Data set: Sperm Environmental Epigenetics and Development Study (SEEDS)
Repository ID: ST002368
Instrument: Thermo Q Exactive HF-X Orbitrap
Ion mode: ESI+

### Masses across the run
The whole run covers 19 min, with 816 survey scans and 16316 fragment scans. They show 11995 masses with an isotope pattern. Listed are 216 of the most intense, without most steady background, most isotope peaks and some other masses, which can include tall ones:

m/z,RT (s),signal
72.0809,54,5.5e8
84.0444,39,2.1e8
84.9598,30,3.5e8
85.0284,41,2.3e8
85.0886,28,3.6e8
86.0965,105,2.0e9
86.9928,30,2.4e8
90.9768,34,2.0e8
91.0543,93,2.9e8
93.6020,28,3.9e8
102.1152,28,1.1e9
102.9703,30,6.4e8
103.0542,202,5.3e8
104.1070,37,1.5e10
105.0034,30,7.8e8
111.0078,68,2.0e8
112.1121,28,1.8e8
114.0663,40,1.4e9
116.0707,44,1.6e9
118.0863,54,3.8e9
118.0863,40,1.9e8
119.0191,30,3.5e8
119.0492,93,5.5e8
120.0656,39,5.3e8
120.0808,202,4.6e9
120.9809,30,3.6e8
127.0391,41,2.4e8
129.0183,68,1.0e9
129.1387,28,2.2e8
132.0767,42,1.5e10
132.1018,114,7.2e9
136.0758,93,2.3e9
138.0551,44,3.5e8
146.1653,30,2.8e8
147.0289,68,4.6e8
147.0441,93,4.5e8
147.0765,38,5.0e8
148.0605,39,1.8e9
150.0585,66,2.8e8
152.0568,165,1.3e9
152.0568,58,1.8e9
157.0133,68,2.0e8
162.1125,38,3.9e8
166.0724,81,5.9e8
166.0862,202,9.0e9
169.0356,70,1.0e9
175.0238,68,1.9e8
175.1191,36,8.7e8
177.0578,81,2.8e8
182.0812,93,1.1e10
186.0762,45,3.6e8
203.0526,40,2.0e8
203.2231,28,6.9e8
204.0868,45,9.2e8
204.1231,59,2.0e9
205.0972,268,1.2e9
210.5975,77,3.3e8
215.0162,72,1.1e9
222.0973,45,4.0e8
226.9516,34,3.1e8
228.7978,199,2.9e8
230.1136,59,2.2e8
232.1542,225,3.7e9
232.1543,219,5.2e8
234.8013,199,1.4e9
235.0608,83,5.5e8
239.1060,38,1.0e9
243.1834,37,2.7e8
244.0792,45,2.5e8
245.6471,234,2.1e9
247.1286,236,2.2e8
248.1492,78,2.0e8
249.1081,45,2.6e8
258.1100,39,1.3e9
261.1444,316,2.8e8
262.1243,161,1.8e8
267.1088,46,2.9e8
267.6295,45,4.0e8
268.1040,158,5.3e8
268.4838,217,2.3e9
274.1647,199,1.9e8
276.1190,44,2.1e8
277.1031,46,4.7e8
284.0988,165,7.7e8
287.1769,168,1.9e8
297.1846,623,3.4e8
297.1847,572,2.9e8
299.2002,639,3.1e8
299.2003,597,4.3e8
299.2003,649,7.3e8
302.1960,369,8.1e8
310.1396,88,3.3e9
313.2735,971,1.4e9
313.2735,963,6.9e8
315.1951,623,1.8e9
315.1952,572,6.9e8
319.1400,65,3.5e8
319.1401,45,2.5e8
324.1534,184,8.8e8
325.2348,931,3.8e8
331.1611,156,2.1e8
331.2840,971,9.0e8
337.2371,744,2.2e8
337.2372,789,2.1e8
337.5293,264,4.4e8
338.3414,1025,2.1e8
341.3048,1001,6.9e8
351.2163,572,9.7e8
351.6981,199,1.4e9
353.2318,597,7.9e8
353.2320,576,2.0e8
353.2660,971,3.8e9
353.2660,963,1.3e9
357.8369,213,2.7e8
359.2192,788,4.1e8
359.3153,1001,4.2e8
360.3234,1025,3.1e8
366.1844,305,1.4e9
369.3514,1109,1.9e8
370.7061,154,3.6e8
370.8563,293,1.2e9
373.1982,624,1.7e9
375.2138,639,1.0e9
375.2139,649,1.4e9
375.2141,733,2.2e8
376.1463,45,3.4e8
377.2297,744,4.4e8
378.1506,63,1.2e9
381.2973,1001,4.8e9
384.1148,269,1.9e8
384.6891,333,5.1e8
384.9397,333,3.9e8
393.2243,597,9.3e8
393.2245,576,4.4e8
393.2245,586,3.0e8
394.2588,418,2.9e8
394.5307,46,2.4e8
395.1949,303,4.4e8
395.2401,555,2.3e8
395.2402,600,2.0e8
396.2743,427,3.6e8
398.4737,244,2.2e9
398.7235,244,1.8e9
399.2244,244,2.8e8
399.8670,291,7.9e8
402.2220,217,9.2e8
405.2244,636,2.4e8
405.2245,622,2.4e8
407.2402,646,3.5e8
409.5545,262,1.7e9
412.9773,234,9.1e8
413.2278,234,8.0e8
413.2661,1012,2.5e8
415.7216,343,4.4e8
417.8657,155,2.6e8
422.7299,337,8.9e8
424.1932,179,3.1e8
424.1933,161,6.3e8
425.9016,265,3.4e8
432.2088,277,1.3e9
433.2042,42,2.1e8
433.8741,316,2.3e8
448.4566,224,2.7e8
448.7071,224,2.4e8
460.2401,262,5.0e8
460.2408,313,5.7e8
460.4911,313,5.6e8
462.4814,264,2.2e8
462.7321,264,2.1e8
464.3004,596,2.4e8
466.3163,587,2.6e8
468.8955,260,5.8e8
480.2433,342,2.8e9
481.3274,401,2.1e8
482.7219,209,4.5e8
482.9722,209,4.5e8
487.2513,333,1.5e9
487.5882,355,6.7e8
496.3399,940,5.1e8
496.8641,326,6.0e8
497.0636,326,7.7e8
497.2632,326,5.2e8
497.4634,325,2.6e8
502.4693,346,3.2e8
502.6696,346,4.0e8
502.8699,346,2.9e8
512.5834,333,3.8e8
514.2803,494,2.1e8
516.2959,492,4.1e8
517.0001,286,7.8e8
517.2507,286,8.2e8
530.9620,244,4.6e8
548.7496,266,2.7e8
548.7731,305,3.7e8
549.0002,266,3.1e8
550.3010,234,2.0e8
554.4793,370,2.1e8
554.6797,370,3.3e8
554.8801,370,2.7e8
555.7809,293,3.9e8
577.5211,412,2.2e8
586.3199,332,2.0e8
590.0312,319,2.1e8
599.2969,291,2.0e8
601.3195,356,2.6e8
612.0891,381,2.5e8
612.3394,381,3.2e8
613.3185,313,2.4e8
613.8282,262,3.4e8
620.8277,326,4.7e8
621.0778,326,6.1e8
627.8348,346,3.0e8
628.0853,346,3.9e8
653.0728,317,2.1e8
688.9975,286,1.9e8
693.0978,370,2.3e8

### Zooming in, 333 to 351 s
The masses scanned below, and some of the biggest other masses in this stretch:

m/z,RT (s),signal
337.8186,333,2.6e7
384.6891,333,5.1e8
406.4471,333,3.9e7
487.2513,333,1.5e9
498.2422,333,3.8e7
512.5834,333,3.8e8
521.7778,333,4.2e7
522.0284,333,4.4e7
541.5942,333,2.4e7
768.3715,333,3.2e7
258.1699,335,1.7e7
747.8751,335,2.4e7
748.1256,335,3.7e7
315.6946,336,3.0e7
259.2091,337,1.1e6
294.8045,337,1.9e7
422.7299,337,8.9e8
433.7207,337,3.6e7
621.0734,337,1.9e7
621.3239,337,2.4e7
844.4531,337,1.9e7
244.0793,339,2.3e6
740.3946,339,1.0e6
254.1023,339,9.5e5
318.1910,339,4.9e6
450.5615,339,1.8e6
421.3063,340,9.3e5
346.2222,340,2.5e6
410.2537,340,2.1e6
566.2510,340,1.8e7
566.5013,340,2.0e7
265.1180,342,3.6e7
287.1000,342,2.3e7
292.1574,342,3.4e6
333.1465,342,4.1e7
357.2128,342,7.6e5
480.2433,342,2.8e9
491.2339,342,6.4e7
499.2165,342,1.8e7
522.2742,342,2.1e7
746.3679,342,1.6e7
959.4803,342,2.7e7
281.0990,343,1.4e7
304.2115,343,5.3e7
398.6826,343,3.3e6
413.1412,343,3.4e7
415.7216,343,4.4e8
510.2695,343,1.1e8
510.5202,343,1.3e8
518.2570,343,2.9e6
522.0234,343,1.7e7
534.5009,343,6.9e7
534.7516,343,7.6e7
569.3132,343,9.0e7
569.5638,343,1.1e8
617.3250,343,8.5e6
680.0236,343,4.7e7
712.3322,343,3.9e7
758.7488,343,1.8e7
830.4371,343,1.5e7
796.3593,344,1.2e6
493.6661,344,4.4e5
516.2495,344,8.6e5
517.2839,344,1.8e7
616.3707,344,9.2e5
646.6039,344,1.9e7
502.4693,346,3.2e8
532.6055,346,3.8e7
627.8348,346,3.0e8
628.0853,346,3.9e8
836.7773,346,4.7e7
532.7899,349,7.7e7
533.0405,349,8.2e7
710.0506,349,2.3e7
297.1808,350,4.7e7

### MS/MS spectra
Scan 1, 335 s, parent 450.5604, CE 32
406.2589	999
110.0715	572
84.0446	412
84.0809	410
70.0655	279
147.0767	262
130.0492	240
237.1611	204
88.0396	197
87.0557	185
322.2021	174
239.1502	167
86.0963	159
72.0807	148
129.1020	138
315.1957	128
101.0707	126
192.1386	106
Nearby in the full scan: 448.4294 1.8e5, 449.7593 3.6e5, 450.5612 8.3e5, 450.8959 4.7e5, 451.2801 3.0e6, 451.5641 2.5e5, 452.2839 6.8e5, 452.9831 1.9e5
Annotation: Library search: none. No confident formula. Fragments with one fitting formula: 147.0767 C5H11N2O3+, 110.0715 C5H8N3+, 84.0809 C5H10N+, 84.0446 C4H6NO+, 70.0655 C4H8N+. The spectrum may be mixed.

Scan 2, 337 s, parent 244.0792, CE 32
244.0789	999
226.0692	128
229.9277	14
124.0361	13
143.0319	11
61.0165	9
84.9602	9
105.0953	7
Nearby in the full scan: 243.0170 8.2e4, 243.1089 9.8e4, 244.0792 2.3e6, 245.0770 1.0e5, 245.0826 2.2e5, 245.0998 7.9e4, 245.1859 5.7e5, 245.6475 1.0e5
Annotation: [M+Na]+ of C8H15NO6; best candidate, uncertain: N-Acetyl-D-Mannosamine, CC(=O)NC(C=O)C(O)C(O)C(O)CO. Confidence 0.67. Class: Organooxygen compounds.
Ranked candidates for C8H15NO6 [M+Na]+: N-Acetyl-D-Mannosamine, CC(=O)NC(C=O)C(O)C(O)C(O)CO, p=67%; N-acetylglucosamine, CC(=O)NC1C(O)OC(CO)C(O)C1O, p=7%; other, p=26%

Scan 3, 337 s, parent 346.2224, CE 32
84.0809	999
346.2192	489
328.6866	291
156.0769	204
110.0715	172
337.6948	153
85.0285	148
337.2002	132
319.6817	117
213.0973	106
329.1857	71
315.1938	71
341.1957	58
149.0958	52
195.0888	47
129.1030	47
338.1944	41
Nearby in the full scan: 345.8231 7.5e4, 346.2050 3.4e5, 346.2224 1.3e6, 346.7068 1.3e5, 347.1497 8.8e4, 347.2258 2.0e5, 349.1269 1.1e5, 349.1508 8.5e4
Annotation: The ion is C17H32NO6+. This scan alone may not settle the call.

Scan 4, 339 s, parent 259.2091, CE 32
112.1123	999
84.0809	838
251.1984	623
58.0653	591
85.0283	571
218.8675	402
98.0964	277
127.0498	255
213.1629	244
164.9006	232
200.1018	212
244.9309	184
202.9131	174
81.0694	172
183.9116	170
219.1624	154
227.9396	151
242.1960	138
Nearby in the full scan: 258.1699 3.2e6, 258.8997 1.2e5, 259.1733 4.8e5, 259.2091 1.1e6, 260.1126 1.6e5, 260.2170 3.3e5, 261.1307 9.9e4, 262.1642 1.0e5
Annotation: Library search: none. No confident formula. Fragments with one fitting formula: 58.0653 C3H8N+.

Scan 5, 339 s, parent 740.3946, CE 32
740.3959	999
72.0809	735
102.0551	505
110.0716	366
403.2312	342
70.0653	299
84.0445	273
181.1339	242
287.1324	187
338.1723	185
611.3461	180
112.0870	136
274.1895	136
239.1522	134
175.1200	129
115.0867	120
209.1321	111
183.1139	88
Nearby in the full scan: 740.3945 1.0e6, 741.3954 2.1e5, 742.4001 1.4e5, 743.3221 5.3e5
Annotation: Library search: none. No confident formula. Fragments with one fitting formula: 110.0716 C5H8N3+, 102.0551 C4H8NO2+, 84.0445 C4H6NO+, 72.0809 C4H10N+, 70.0653 C4H8N+.

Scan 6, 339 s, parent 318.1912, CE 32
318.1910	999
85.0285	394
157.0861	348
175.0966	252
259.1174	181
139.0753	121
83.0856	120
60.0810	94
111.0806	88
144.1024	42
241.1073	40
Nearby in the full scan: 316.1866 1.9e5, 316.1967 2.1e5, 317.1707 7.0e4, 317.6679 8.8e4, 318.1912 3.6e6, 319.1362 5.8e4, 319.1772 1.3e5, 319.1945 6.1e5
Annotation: Tentatively the lipid CAR 8:1;O2 (C15H27NO6, [M+H]+). Confidence 0.53.

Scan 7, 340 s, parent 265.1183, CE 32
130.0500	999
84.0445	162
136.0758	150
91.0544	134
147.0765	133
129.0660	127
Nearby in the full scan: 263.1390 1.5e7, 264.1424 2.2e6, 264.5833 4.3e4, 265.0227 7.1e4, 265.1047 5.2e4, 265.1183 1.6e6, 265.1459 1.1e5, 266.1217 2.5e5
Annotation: Level 2: Phenylacetylglutamine | C13H16N2O4 | [M+H]+ | NC(=O)CCC(NC(=O)Cc1ccccc1)C(=O)O. Compound class: Carboxylic acids and derivatives.

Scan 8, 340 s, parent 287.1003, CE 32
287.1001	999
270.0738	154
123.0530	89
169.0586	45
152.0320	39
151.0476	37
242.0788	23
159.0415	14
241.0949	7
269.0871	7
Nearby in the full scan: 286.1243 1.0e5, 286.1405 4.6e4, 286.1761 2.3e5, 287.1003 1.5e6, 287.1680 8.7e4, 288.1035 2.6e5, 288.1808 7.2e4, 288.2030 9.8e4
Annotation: Appears at about the same time as scan 7, and the two masses fit one molecule, C13H16N2O4, as [M+H]+ there and [M+Na]+ here. Neutral formula C13H16N2O4 ([M+Na]+); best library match Phenylacetylglutamine, SMILES NC(=O)CCC(NC(=O)Cc1ccccc1)C(=O)O. Compound class: Organic acids and derivatives > Carboxylic acids and derivatives.

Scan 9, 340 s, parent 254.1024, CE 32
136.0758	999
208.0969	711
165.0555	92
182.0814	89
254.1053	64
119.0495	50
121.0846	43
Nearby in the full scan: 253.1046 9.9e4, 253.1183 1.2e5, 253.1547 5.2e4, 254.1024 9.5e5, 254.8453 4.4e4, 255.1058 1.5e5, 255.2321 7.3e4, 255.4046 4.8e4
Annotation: [M+H]+ of C12H15NO5, probably N-Lactoyl-tyrosine (N-Lac-Tyr), CC(O)C(=O)NC(Cc1ccc(O)cc1)C(=O)O. Confidence 0.89. Class: Carboxylic acids and derivatives.
Ranked candidates for C12H15NO5 [M+H]+: N-Lactoyl-tyrosine (N-Lac-Tyr), CC(O)C(=O)NC(Cc1ccc(O)cc1)C(=O)O, p=89%; other, p=11%

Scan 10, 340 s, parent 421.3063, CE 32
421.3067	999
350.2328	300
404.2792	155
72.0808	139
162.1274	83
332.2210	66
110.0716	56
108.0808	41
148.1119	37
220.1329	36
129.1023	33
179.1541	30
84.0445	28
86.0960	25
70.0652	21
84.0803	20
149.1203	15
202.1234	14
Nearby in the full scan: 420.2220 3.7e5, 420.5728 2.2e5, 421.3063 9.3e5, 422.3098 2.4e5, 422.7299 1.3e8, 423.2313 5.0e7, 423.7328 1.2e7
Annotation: Ion formula probably C24H41N2O4+. Confidence 0.68.

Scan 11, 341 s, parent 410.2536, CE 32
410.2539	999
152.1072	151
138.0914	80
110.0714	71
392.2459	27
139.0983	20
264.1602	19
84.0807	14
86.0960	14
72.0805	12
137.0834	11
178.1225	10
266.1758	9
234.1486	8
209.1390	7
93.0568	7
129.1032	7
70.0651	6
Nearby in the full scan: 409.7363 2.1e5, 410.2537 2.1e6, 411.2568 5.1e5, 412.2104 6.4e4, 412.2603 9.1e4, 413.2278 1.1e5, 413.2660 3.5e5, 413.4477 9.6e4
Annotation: Ion formula probably C22H36NO6+. Confidence 0.64.

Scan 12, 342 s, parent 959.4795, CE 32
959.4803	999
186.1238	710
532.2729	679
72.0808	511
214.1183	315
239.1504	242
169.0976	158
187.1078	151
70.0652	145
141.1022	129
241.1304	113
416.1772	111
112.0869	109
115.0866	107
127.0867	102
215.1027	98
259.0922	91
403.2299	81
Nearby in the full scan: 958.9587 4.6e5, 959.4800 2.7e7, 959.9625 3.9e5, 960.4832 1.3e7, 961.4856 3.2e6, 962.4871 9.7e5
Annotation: Ion C39H67N12O16+, likely [M+H]+ of C39H66N12O16; structure open. Confidence 0.91.

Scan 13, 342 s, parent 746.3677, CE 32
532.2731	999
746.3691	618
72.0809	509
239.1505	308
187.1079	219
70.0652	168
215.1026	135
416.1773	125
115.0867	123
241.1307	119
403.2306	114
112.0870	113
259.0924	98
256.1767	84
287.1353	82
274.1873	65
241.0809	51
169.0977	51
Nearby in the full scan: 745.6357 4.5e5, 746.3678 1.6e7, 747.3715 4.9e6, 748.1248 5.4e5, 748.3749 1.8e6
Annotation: Ion C30H52N9O13+, likely [M+H]+ of C30H51N9O13; structure open. Confidence 0.97. Class: Carboxylic acids and derivatives.
Ranked candidates for C30H51N9O13 [M+H]+: CC(C)C(N)C(=O)NC(CC(=O)O)C(=O)NC(C(=O)NC(CCCNC(=N)N)C(=O)NC(CCC(=O)O)C(=O)NC(CCC(=O)O)C(=O)O)C(C)C (in silico), p=13%; other, p=87%

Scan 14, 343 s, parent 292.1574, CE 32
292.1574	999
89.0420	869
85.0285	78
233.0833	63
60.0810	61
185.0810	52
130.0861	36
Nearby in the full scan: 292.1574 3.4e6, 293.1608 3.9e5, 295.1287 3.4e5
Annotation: Ion formula probably C13H26NO4S+. This scan alone may not settle the call. Confidence 0.74.

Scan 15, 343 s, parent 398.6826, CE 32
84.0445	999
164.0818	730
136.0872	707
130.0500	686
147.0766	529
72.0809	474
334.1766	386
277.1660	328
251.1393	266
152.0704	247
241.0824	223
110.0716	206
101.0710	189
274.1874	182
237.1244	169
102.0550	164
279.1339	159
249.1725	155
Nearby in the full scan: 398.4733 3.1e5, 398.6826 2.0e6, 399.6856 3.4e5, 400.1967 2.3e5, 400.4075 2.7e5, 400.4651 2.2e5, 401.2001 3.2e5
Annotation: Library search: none. No confident formula. Fragments with one fitting formula: 147.0766 C5H11N2O3+, 136.0872 C7H10N3+, 130.0500 C5H8NO3+, 84.0445 C4H6NO+, 72.0809 C4H10N+.

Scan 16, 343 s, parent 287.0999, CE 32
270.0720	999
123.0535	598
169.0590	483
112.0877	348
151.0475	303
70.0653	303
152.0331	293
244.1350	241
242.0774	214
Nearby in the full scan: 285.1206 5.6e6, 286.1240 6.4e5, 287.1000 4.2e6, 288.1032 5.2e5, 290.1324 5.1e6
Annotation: Comes out with scan 7, and the two masses fit one molecule, C13H16N2O4, as [M+H]+ there and [M+Na]+ here. Going by this scan only: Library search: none. No confident formula. Losses from the precursor: CH3NO to 242.0774. Fragments with one fitting formula: 70.0653 C4H8N+.

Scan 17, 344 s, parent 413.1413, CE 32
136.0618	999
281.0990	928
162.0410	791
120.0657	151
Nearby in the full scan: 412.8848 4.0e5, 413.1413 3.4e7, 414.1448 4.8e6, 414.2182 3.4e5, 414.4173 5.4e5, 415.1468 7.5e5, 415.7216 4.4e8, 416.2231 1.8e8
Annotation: [M+H]+ of N6-Threonylcarbamoyladenosine (C15H20N6O8); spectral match. CC(O)C(NC(=O)Nc1ncnc2c1ncn2C1OC(CO)C(O)C1O)C(=O)O. Compound class: Nucleosides, nucleotides, and analogues > Purine nucleosides.

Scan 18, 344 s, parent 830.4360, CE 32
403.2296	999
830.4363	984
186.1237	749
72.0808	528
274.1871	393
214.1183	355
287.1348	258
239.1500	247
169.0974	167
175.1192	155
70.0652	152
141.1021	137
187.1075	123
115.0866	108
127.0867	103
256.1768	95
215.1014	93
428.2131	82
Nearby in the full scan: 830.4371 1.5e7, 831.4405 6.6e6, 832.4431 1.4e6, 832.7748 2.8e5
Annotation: Ion C34H60N11O13+, likely [M+H]+ of C34H59N11O13; structure open. Confidence 0.91.
Ranked candidates for C34H59N11O13 [M+H]+: CC(C)C(NC(=O)C(N)CC(N)=O)C(=O)NC(C(=O)NC(CC(=O)O)C(=O)NC(C(=O)NC(CCCNC(=N)N)C(=O)NC(CCC(=O)O)C(=O)O)C(C)C)C(C)C (in silico), p=11%; other, p=89%

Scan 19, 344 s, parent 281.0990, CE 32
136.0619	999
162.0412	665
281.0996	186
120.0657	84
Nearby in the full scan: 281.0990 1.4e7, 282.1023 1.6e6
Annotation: Elutes with scan 17, whose fragments include this mass, so it may be a piece formed before the scan. Going by this scan only: [M+H]+ of C10H12N6O4; best candidate, uncertain: 3-hydroxy-2-(7H-purin-6-ylcarbamoylamino)butanoic acid, CC(O)C(NC(=O)Nc1ncnc2nc[nH]c12)C(=O)O. Confidence 0.66.
Ranked candidates for C10H12N6O4 [M+H]+: 3-hydroxy-2-(7H-purin-6-ylcarbamoylamino)butanoic acid, CC(O)C(NC(=O)Nc1ncnc2nc[nH]c12)C(=O)O, p=66%; other, p=34%

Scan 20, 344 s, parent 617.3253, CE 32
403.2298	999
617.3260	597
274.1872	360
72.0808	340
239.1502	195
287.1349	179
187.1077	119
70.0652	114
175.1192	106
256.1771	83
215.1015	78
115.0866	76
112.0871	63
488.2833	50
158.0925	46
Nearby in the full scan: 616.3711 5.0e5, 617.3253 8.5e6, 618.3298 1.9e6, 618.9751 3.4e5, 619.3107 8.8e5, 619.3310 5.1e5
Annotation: Ion C25H45N8O10+, likely [M+H]+ of C25H44N8O10; structure open. Confidence 0.99. Class: Carboxylic acids and derivatives.
Ranked candidates for C25H44N8O10 [M+H]+: CC(C)C(N)C(=O)NC(CC(=O)O)C(=O)NC(C(=O)NC(CCCNC(=N)N)C(=O)NC(CCC(=O)O)C(=O)O)C(C)C (in silico), p=7%; CC(C)C(NC(=O)C(N)CC(=O)O)C(=O)NC(C(=O)NC(CCCNC(=N)N)C(=O)NC(CCC(=O)O)C(=O)O)C(C)C (in silico), p=5%; other, p=88%

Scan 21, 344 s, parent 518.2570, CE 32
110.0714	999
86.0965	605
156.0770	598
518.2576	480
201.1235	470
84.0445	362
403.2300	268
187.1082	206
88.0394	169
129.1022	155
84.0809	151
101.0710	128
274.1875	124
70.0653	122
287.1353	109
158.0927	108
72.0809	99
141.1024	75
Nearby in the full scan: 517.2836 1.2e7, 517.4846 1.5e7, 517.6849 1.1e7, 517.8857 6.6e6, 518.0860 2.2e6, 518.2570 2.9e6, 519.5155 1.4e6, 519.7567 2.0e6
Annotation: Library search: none. Candidate ion formulas, none certain: C20H36N7O9+, score 0.09. Fragments with one fitting formula: 156.0770 C6H10N3O2+, 110.0714 C5H8N3+, 88.0394 C3H6NO2+, 86.0965 C5H12N+, 84.0445 C4H6NO+. The spectrum may be mixed.

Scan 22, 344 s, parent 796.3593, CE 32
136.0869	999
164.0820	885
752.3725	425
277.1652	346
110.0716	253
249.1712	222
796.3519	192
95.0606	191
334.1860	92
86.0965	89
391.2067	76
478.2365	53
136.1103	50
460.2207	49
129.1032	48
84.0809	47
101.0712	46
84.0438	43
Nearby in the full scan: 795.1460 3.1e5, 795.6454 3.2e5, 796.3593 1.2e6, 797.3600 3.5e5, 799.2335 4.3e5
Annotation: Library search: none. No confident formula. Fragments with one fitting formula: 136.0869 C7H10N3+, 110.0716 C5H8N3+, 95.0606 C5H7N2+, 86.0965 C5H12N+.

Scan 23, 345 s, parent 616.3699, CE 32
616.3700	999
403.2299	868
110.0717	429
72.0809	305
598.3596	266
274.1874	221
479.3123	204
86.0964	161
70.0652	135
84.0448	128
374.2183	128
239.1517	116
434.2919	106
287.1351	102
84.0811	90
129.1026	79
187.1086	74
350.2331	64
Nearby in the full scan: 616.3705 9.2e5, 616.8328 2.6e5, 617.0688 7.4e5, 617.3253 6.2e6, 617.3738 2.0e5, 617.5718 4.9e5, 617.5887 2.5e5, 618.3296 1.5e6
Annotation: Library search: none. No confident formula. Losses from the precursor: H2O to 598.3596. Fragments with one fitting formula: 110.0717 C5H8N3+, 86.0964 C5H12N+, 84.0448 C4H6NO+, 72.0809 C4H10N+, 70.0652 C4H8N+. The spectrum may be mixed.

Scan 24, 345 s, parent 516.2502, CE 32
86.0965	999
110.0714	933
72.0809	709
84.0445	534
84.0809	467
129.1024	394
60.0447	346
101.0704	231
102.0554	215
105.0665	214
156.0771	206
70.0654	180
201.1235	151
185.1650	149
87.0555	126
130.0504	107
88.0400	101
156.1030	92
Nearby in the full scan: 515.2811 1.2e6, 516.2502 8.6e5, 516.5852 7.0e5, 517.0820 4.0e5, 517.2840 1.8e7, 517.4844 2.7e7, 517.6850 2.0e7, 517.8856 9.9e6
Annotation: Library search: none. No confident formula. Fragments with one fitting formula: 110.0714 C5H8N3+, 86.0965 C5H12N+, 84.0809 C5H10N+, 84.0445 C4H6NO+, 72.0809 C4H10N+. The spectrum may be mixed.

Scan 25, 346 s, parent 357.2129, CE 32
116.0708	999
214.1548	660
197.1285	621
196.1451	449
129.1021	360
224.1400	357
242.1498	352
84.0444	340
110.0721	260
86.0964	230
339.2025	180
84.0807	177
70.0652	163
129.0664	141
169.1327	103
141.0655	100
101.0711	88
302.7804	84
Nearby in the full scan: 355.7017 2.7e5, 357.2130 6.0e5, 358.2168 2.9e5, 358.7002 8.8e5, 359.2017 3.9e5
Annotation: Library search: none. No confident formula. Losses from the precursor: H2O to 339.2025. Fragments with one fitting formula: 129.1021 C6H13N2O+, 116.0708 C5H10NO2+, 86.0964 C5H12N+, 84.0807 C5H10N+, 84.0444 C4H6NO+.

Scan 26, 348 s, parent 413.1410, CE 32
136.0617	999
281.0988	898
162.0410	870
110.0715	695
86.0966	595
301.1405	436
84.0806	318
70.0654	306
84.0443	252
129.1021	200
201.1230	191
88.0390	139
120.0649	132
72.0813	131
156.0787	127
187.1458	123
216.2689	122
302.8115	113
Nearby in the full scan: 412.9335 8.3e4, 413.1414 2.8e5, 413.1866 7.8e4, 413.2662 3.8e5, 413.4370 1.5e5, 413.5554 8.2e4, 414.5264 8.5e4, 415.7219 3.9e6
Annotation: [M+H]+ of C15H20N6O8, probably N6-Threonylcarbamoyladenosine, CC(O)C(NC(=O)Nc1ncnc2c1ncn2C1OC(CO)C(O)C1O)C(=O)O. Confidence 0.70. Class: Purine nucleosides. The spectrum may be mixed.
Ranked candidates for C15H20N6O8 [M+H]+: N6-Threonylcarbamoyladenosine, CC(O)C(NC(=O)Nc1ncnc2c1ncn2C1OC(CO)C(O)C1O)C(=O)O, p=70%; CC(O)C(NC(=O)Nc1ncnc2nc[nH]c12)C(=O)OC1OC(CO)C(O)C1O, p=3%; other, p=27%

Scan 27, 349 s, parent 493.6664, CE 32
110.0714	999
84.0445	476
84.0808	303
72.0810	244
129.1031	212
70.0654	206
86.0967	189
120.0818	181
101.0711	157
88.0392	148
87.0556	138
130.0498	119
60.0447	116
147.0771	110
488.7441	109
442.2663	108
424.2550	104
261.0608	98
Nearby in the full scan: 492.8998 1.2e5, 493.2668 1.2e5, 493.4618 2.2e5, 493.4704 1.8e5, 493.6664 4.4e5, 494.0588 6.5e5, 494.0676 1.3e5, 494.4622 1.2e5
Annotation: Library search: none. No confident formula. Fragments with one fitting formula: 110.0714 C5H8N3+, 84.0808 C5H10N+, 84.0445 C4H6NO+, 72.0810 C4H10N+, 70.0654 C4H8N+. The spectrum may be mixed.

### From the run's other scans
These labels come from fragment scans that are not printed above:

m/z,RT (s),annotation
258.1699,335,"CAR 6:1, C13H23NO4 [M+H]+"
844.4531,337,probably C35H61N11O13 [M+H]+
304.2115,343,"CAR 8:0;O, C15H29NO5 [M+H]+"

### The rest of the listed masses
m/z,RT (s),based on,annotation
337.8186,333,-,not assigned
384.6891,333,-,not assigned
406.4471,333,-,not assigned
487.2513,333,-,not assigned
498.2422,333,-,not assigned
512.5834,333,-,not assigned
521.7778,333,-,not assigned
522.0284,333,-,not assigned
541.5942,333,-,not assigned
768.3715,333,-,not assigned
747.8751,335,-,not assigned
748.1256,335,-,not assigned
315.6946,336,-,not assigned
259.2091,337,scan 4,not assigned
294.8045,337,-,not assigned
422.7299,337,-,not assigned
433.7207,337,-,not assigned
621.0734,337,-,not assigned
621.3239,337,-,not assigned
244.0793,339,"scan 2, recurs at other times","tentatively N-Acetyl-D-Mannosamine, C8H15NO6 [M+Na]+ (perhaps background, or a peak's tail)"
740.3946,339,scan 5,not assigned
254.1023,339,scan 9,"likely N-Lactoyl-tyrosine (N-Lac-Tyr), C12H15NO5 [M+H]+"
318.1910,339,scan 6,"tentatively CAR 8:1;O2, C15H27NO6 [M+H]+"
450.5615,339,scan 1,not assigned
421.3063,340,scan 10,tentatively C24H41N2O4+
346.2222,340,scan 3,probably C17H32NO6+
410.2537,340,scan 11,tentatively C22H36NO6+
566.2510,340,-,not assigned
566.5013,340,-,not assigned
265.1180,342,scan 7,"putatively Phenylacetylglutamine, C13H16N2O4 [M+H]+"
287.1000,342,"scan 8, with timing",probably [M+Na]+ of the molecule that gives 265.1180 (putatively Phenylacetylglutamine)
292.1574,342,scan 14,tentatively C13H26NO4S+
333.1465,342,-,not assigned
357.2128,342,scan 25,not assigned
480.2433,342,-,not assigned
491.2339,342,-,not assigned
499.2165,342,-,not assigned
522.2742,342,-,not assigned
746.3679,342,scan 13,probably C30H51N9O13 [M+H]+
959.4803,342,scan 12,probably C39H66N12O16 [M+H]+
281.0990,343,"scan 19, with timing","tentatively 3-hydroxy-2-(7H-purin-6-ylcarbamoylamino)butanoic acid, C10H12N6O4 [M+H]+, though it may just be an in-source fragment of the molecule that gives 413.1412 (putatively N6-Threonylcarbamoyladenosine)"
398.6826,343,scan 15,not assigned
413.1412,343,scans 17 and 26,"putatively N6-Threonylcarbamoyladenosine, C15H20N6O8 [M+H]+"
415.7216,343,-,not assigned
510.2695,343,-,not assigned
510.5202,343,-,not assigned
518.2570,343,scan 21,not assigned
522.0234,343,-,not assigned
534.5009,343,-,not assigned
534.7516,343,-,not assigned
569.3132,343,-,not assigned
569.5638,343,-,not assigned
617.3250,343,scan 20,probably C25H44N8O10 [M+H]+
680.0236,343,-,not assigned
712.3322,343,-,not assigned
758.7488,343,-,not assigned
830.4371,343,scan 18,probably C34H59N11O13 [M+H]+
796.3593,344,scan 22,not assigned
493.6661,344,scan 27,not assigned
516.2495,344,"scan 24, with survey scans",probably an isotope peak of 513.2526
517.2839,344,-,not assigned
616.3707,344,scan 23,not assigned
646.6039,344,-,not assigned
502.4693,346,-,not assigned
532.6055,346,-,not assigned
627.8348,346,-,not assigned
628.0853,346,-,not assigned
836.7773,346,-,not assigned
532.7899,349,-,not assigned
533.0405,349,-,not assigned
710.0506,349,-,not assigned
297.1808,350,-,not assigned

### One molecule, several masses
- At 342 s, 2 masses probably come from one molecule, putatively Phenylacetylglutamine (C13H16N2O4): 265.1180 [M+H]+ and 287.1000 [M+Na]+.